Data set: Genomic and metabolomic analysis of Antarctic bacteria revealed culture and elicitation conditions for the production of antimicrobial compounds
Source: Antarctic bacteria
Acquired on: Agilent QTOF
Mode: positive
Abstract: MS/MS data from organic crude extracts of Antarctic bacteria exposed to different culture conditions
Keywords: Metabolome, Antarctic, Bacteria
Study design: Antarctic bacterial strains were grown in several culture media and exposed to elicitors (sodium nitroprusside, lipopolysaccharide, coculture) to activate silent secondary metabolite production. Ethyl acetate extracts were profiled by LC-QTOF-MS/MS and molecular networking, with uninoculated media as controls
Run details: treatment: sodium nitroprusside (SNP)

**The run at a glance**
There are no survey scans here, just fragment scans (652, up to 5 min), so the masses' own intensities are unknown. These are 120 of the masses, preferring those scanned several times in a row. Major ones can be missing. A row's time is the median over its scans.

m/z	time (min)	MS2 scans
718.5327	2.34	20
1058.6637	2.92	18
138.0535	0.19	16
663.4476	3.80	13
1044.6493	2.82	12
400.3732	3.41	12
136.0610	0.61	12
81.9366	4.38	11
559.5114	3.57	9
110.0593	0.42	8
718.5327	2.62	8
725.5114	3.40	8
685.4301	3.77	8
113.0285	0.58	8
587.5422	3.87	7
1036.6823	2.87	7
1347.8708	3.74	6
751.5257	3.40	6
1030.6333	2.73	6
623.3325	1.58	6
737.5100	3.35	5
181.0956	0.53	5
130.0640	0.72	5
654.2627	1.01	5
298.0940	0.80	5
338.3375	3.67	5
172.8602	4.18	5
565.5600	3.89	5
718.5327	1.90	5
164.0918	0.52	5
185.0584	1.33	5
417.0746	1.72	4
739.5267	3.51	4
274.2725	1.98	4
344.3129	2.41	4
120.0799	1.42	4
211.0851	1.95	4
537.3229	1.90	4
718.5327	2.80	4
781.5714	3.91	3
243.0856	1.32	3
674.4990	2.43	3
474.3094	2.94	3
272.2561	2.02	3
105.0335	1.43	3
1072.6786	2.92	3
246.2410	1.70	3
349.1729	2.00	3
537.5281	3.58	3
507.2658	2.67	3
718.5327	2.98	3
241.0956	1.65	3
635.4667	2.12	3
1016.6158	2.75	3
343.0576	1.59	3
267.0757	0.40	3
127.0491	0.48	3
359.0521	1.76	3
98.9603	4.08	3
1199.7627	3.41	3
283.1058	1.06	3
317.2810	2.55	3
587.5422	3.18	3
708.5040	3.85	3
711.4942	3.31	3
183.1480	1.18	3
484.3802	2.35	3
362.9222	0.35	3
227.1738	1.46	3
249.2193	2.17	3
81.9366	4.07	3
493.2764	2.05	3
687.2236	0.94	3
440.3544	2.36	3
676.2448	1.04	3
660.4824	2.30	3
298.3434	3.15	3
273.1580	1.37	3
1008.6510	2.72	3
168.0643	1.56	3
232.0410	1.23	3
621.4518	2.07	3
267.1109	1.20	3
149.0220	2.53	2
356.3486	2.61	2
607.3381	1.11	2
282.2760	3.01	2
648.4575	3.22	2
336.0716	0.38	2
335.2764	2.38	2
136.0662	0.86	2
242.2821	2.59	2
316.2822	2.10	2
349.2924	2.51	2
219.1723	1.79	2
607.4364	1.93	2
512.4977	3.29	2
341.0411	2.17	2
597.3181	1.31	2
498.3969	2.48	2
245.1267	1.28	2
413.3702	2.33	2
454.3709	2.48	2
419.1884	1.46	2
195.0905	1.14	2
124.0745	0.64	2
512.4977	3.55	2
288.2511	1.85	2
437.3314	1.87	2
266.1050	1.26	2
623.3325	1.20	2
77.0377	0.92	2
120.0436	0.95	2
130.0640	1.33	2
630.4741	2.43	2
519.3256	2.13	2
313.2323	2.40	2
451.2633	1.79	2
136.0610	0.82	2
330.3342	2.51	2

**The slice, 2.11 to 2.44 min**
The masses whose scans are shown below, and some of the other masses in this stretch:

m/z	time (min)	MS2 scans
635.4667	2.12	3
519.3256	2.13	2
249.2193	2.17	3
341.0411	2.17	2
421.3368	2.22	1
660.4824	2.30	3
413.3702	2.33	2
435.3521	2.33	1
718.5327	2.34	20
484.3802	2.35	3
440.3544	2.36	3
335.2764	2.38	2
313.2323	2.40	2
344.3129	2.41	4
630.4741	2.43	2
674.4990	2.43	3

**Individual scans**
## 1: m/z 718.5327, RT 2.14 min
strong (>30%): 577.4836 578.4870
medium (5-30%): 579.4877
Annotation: Ion C39H77NO8P+, likely [M+H]+ of C39H76NO8P; structure open. Class: Glycerophospholipids. This scan alone may not settle the call.
Peaks:
- m/z 577.4836 C36H65O5+

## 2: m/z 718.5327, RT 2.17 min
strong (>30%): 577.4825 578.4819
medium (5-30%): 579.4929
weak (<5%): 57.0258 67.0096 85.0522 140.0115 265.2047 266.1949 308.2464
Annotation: Composition C39H77NO8P+; not identified further. Class: Glycerophospholipids. This scan alone may not settle the call.
Peaks:
- m/z 577.4825 C36H65O5+

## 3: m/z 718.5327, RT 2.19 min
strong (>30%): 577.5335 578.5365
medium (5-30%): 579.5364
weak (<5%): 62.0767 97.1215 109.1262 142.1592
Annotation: Ion C39H77NO8P+, likely [M+H]+ of C39H76NO8P; structure open. Class: Glycerophospholipids. This scan alone may not settle the call.
Peaks:
- m/z 579.5364 C37H71O4+
- m/z 577.5335 C34H74O4P+

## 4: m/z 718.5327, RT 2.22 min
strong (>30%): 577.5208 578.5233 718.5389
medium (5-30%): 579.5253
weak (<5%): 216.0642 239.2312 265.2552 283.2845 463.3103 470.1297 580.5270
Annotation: phosphatidylethanolamine; PE 34:1; C39H76NO8P; [M+H]+.
Peaks:
- m/z 718.5389 precursor
- m/z 577.5208 C37H69O4+

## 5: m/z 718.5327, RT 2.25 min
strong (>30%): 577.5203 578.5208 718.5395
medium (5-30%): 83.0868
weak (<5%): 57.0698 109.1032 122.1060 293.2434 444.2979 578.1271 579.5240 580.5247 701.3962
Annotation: Lipid: PE 34:1 (C39H76NO8P, [M+H]+).
Peaks:
- m/z 718.5395 precursor
- m/z 577.5203 C37H69O4+
- m/z 83.0868 C6H11+

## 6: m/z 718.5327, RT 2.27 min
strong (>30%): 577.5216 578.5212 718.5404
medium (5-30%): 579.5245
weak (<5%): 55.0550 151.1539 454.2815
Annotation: phosphatidylethanolamine; PE 34:1; C39H76NO8P; [M+H]+.
Peaks:
- m/z 718.5404 precursor
- m/z 578.5212 C33H73NO4P+
- m/z 577.5216 C37H69O4+

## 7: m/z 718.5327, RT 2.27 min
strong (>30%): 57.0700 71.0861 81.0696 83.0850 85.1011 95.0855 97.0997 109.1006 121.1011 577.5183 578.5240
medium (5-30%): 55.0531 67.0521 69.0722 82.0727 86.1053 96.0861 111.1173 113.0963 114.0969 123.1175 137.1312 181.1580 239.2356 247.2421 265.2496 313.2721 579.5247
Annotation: Level 3: PE 34:1 | C39H76NO8P | [M+H]+.
Peaks:
- m/z 578.5240 C33H73NO4P+
- m/z 577.5183 C37H69O4+
- m/z 313.2721 C19H37O3+
- m/z 265.2496 C18H33O+
- m/z 247.2421 C18H31+
- m/z 239.2356 C16H31O+
- m/z 181.1580 C12H21O+
- m/z 137.1312 C10H17+
- m/z 123.1175 C9H15+
- m/z 121.1011 C9H13+
- m/z 113.0963 C7H13O+
- m/z 111.1173 C8H15+
- m/z 109.1006 C8H13+
- m/z 97.0997 C7H13+
- m/z 95.0855 C7H11+
- m/z 85.1011 C6H13+
- m/z 83.0850 C6H11+
- m/z 81.0696 C6H9+
- m/z 71.0861 C5H11+
- m/z 57.0700 C4H9+
- m/z 55.0531 C4H7+

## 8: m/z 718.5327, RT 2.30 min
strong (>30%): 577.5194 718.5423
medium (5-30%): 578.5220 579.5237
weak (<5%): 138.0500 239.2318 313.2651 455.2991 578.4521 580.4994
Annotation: [M+H]+ of PE 34:1, C39H76NO8P (rule-based lipid annotation).
Peaks:
- m/z 718.5423 precursor
- m/z 577.5194 C37H69O4+

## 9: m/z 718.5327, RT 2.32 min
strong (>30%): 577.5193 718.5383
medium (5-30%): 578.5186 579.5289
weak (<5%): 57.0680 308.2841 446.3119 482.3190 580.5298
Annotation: Level 3: PE 34:1 | C39H76NO8P | [M+H]+.
Peaks:
- m/z 718.5383 precursor
- m/z 577.5193 C37H69O4+

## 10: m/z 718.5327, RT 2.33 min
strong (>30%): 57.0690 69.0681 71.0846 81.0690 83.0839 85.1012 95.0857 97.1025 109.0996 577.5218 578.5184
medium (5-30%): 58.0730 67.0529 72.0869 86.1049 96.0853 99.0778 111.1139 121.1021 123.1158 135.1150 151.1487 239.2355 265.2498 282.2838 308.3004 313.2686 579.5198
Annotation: PE 34:1, C39H76NO8P, [M+H]+; phosphatidylethanolamine by its class-specific fragments.
Peaks:
- m/z 577.5218 C37H69O4+
- m/z 265.2498 C18H33O+
- m/z 239.2355 C16H31O+
- m/z 151.1487 C11H19+
- m/z 135.1150 C10H15+
- m/z 123.1158 C9H15+
- m/z 121.1021 C9H13+
- m/z 109.0996 C8H13+
- m/z 97.1025 C7H13+
- m/z 95.0857 C7H11+
- m/z 85.1012 C6H13+
- m/z 83.0839 C6H11+
- m/z 81.0690 C6H9+
- m/z 71.0846 C5H11+
- m/z 69.0681 C5H9+
- m/z 67.0529 C5H7+
- m/z 57.0690 C4H9+

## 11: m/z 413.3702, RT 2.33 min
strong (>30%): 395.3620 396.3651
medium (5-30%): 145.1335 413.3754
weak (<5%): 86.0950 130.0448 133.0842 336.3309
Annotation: Ion C24H49N2O3+, likely [M+H]+ of C24H48N2O3; structure open.
Chance of each structure for C24H48N2O3 [M+H]+:
- CCCCCCCCCCCCCCC(O)CC(=O)NCCCCCNC(C)=O (in silico): 0.14
- none of these: 0.86
Peaks:
- m/z 413.3754 precursor
- m/z 395.3620 C24H47N2O2+
- m/z 145.1335 C7H17N2O+

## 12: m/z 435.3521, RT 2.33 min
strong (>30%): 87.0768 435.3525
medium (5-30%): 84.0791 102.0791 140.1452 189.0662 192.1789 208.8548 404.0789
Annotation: Elutes with scan 11, and together they fit one molecule, C24H48N2O3, as [M+H]+ there and [M+Na]+ here. So this ion is probably C24H48N2NaO3+.

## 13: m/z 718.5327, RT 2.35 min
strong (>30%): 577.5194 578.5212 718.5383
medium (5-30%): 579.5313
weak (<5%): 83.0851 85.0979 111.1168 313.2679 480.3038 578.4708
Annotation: PE 34:1, C39H76NO8P, [M+H]+; phosphatidylethanolamine by its class-specific fragments.
Peaks:
- m/z 718.5383 precursor
- m/z 579.5313 C37H71O4+
- m/z 578.5212 C33H73NO4P+
- m/z 577.5194 C37H69O4+
- m/z 83.0851 C6H11+

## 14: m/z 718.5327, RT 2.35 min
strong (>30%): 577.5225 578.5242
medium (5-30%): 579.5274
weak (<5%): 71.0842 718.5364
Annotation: [M+H]+ of PE 34:1, C39H76NO8P (rule-based lipid annotation).
Peaks:
- m/z 718.5364 precursor
- m/z 577.5225 C37H69O4+

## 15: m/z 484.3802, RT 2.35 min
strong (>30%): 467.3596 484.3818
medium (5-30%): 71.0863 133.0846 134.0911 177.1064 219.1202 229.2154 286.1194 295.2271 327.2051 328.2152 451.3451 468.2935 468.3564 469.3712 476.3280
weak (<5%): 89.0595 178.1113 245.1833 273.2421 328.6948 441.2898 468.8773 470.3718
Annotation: Ion formula probably C24H54NO8+. This scan alone may not settle the call.
Peaks:
- m/z 484.3818 precursor
- m/z 468.3564 C23H50NO8+
- m/z 467.3596 C24H51O8+
- m/z 229.2154 C14H29O2+
- m/z 219.1202 C10H19O5+
- m/z 133.0846 C6H13O3+
- m/z 89.0595 C4H9O2+
- m/z 71.0863 C5H11+

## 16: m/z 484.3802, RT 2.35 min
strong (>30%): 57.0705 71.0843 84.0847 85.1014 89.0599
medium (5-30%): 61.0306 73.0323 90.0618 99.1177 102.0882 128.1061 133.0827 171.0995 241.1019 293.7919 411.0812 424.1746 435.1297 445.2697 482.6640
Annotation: Composition C24H54NO8+; not identified further. Class: Organooxygen compounds. This scan alone may not settle the call.
Peaks:
- m/z 171.0995 C9H15O3+
- m/z 99.1177 C7H15+
- m/z 89.0599 C4H9O2+
- m/z 85.1014 C6H13+
- m/z 71.0843 C5H11+
- m/z 57.0705 C4H9+

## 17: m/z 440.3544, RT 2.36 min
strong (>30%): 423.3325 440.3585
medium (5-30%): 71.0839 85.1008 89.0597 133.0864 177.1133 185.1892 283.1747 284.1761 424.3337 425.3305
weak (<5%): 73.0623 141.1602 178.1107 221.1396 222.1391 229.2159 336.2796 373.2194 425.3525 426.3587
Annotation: [M+NH4]+ of C22H46O7; a weak lead is CCCCCCCCCCOCCOCCOCCOCCOCCOCCO or something close to it. Class: Organooxygen compounds.
Peaks:
- m/z 440.3585 precursor
- m/z 423.3325 C22H47O7+
- m/z 283.1747 C12H27O7+
- m/z 185.1892 C12H25O+
- m/z 177.1133 C8H17O4+
- m/z 133.0864 C6H13O3+
- m/z 89.0597 C4H9O2+
- m/z 85.1008 C6H13+
- m/z 71.0839 C5H11+

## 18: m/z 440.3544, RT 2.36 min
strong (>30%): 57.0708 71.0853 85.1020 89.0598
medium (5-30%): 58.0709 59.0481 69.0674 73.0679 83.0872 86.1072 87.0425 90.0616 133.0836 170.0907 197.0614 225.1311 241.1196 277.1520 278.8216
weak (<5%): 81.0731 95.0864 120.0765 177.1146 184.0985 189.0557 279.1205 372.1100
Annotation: [M+NH4]+ of C22H46O7; a weak lead is CCCCCCCCCCOCCOCCOCCOCCOCCOCCO or something close to it. Class: Organooxygen compounds.
Peaks:
- m/z 225.1311 C9H21O6+
- m/z 89.0598 C4H9O2+
- m/z 87.0425 C4H7O2+
- m/z 85.1020 C6H13+
- m/z 71.0853 C5H11+
- m/z 59.0481 C3H7O+
- m/z 57.0708 C4H9+

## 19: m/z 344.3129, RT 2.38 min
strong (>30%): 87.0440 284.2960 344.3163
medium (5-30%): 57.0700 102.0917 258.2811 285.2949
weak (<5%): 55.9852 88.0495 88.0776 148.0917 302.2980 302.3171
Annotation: Ion C20H42NO3+, likely [M+H]+ of C20H41NO3; structure open.
Chance of each structure for C20H41NO3 [M+H]+:
- CCCCCCCCCCCCCCN(CCO)CCOC(C)=O (in silico): 0.19
- none of these: 0.81
Peaks:
- m/z 344.3163 precursor
- m/z 284.2960 C18H38NO+
- m/z 102.0917 C5H12NO+
- m/z 87.0440 C4H7O2+
- m/z 57.0700 C4H9+

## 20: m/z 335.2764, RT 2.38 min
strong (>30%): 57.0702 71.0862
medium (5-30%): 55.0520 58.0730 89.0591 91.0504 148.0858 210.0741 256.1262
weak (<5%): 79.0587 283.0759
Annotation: Ion C18H39O5+, likely [M+H]+ of C18H38O5; structure open. Class: Organooxygen compounds. This scan alone may not settle the call.
Chance of each structure for C18H38O5 [M+H]+:
- 2-[2-[2-(2-decoxyethoxy)ethoxy]ethoxy]ethanol, CCCCCCCCCCOCCOCCOCCOCCO: 0.13
- 1-[2-[2-[2-(2-butoxyethoxy)ethoxy]ethoxy]ethoxy]hexane, CCCCCCOCCOCCOCCOCCOCCCC: 0.04
- none of these: 0.83
Peaks:
- m/z 71.0862 C5H11+
- m/z 57.0702 C4H9+

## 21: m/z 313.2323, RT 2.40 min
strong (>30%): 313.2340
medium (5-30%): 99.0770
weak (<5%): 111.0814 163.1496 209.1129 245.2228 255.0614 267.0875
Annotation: Composition C16H34NaO4+; not identified further. Another ion of the same compound would help confirm this.

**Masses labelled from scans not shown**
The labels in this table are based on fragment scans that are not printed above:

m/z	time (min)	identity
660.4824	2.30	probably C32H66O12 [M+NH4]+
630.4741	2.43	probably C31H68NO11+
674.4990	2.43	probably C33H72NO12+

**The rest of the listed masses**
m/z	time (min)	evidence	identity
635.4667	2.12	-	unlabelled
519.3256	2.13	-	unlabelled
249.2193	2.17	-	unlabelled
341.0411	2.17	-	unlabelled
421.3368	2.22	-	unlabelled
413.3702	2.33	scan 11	probably C24H48N2O3 [M+H]+
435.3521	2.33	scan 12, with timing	probably [M+Na]+ of the molecule that gives 413.3702 (C24H48N2O3)
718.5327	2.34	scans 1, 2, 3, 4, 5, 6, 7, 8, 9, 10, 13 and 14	PE 34:1, C39H76NO8P [M+H]+
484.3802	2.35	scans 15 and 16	tentatively C24H54NO8+
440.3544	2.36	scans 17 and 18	tentatively CCCCCCCCCCOCCOCCOCCOCCOCCOCCO or an isomer, C22H46O7 [M+NH4]+, usually a lab contaminant
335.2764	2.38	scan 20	probably C18H38O5 [M+H]+
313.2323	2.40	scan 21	probably C16H34NaO4+
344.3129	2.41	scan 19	probably C20H41NO3 [M+H]+

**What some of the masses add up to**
- At 2.33 min, 2 masses probably come from one molecule, C24H48N2O3: 413.3702 [M+H]+ and 435.3521 [M+Na]+.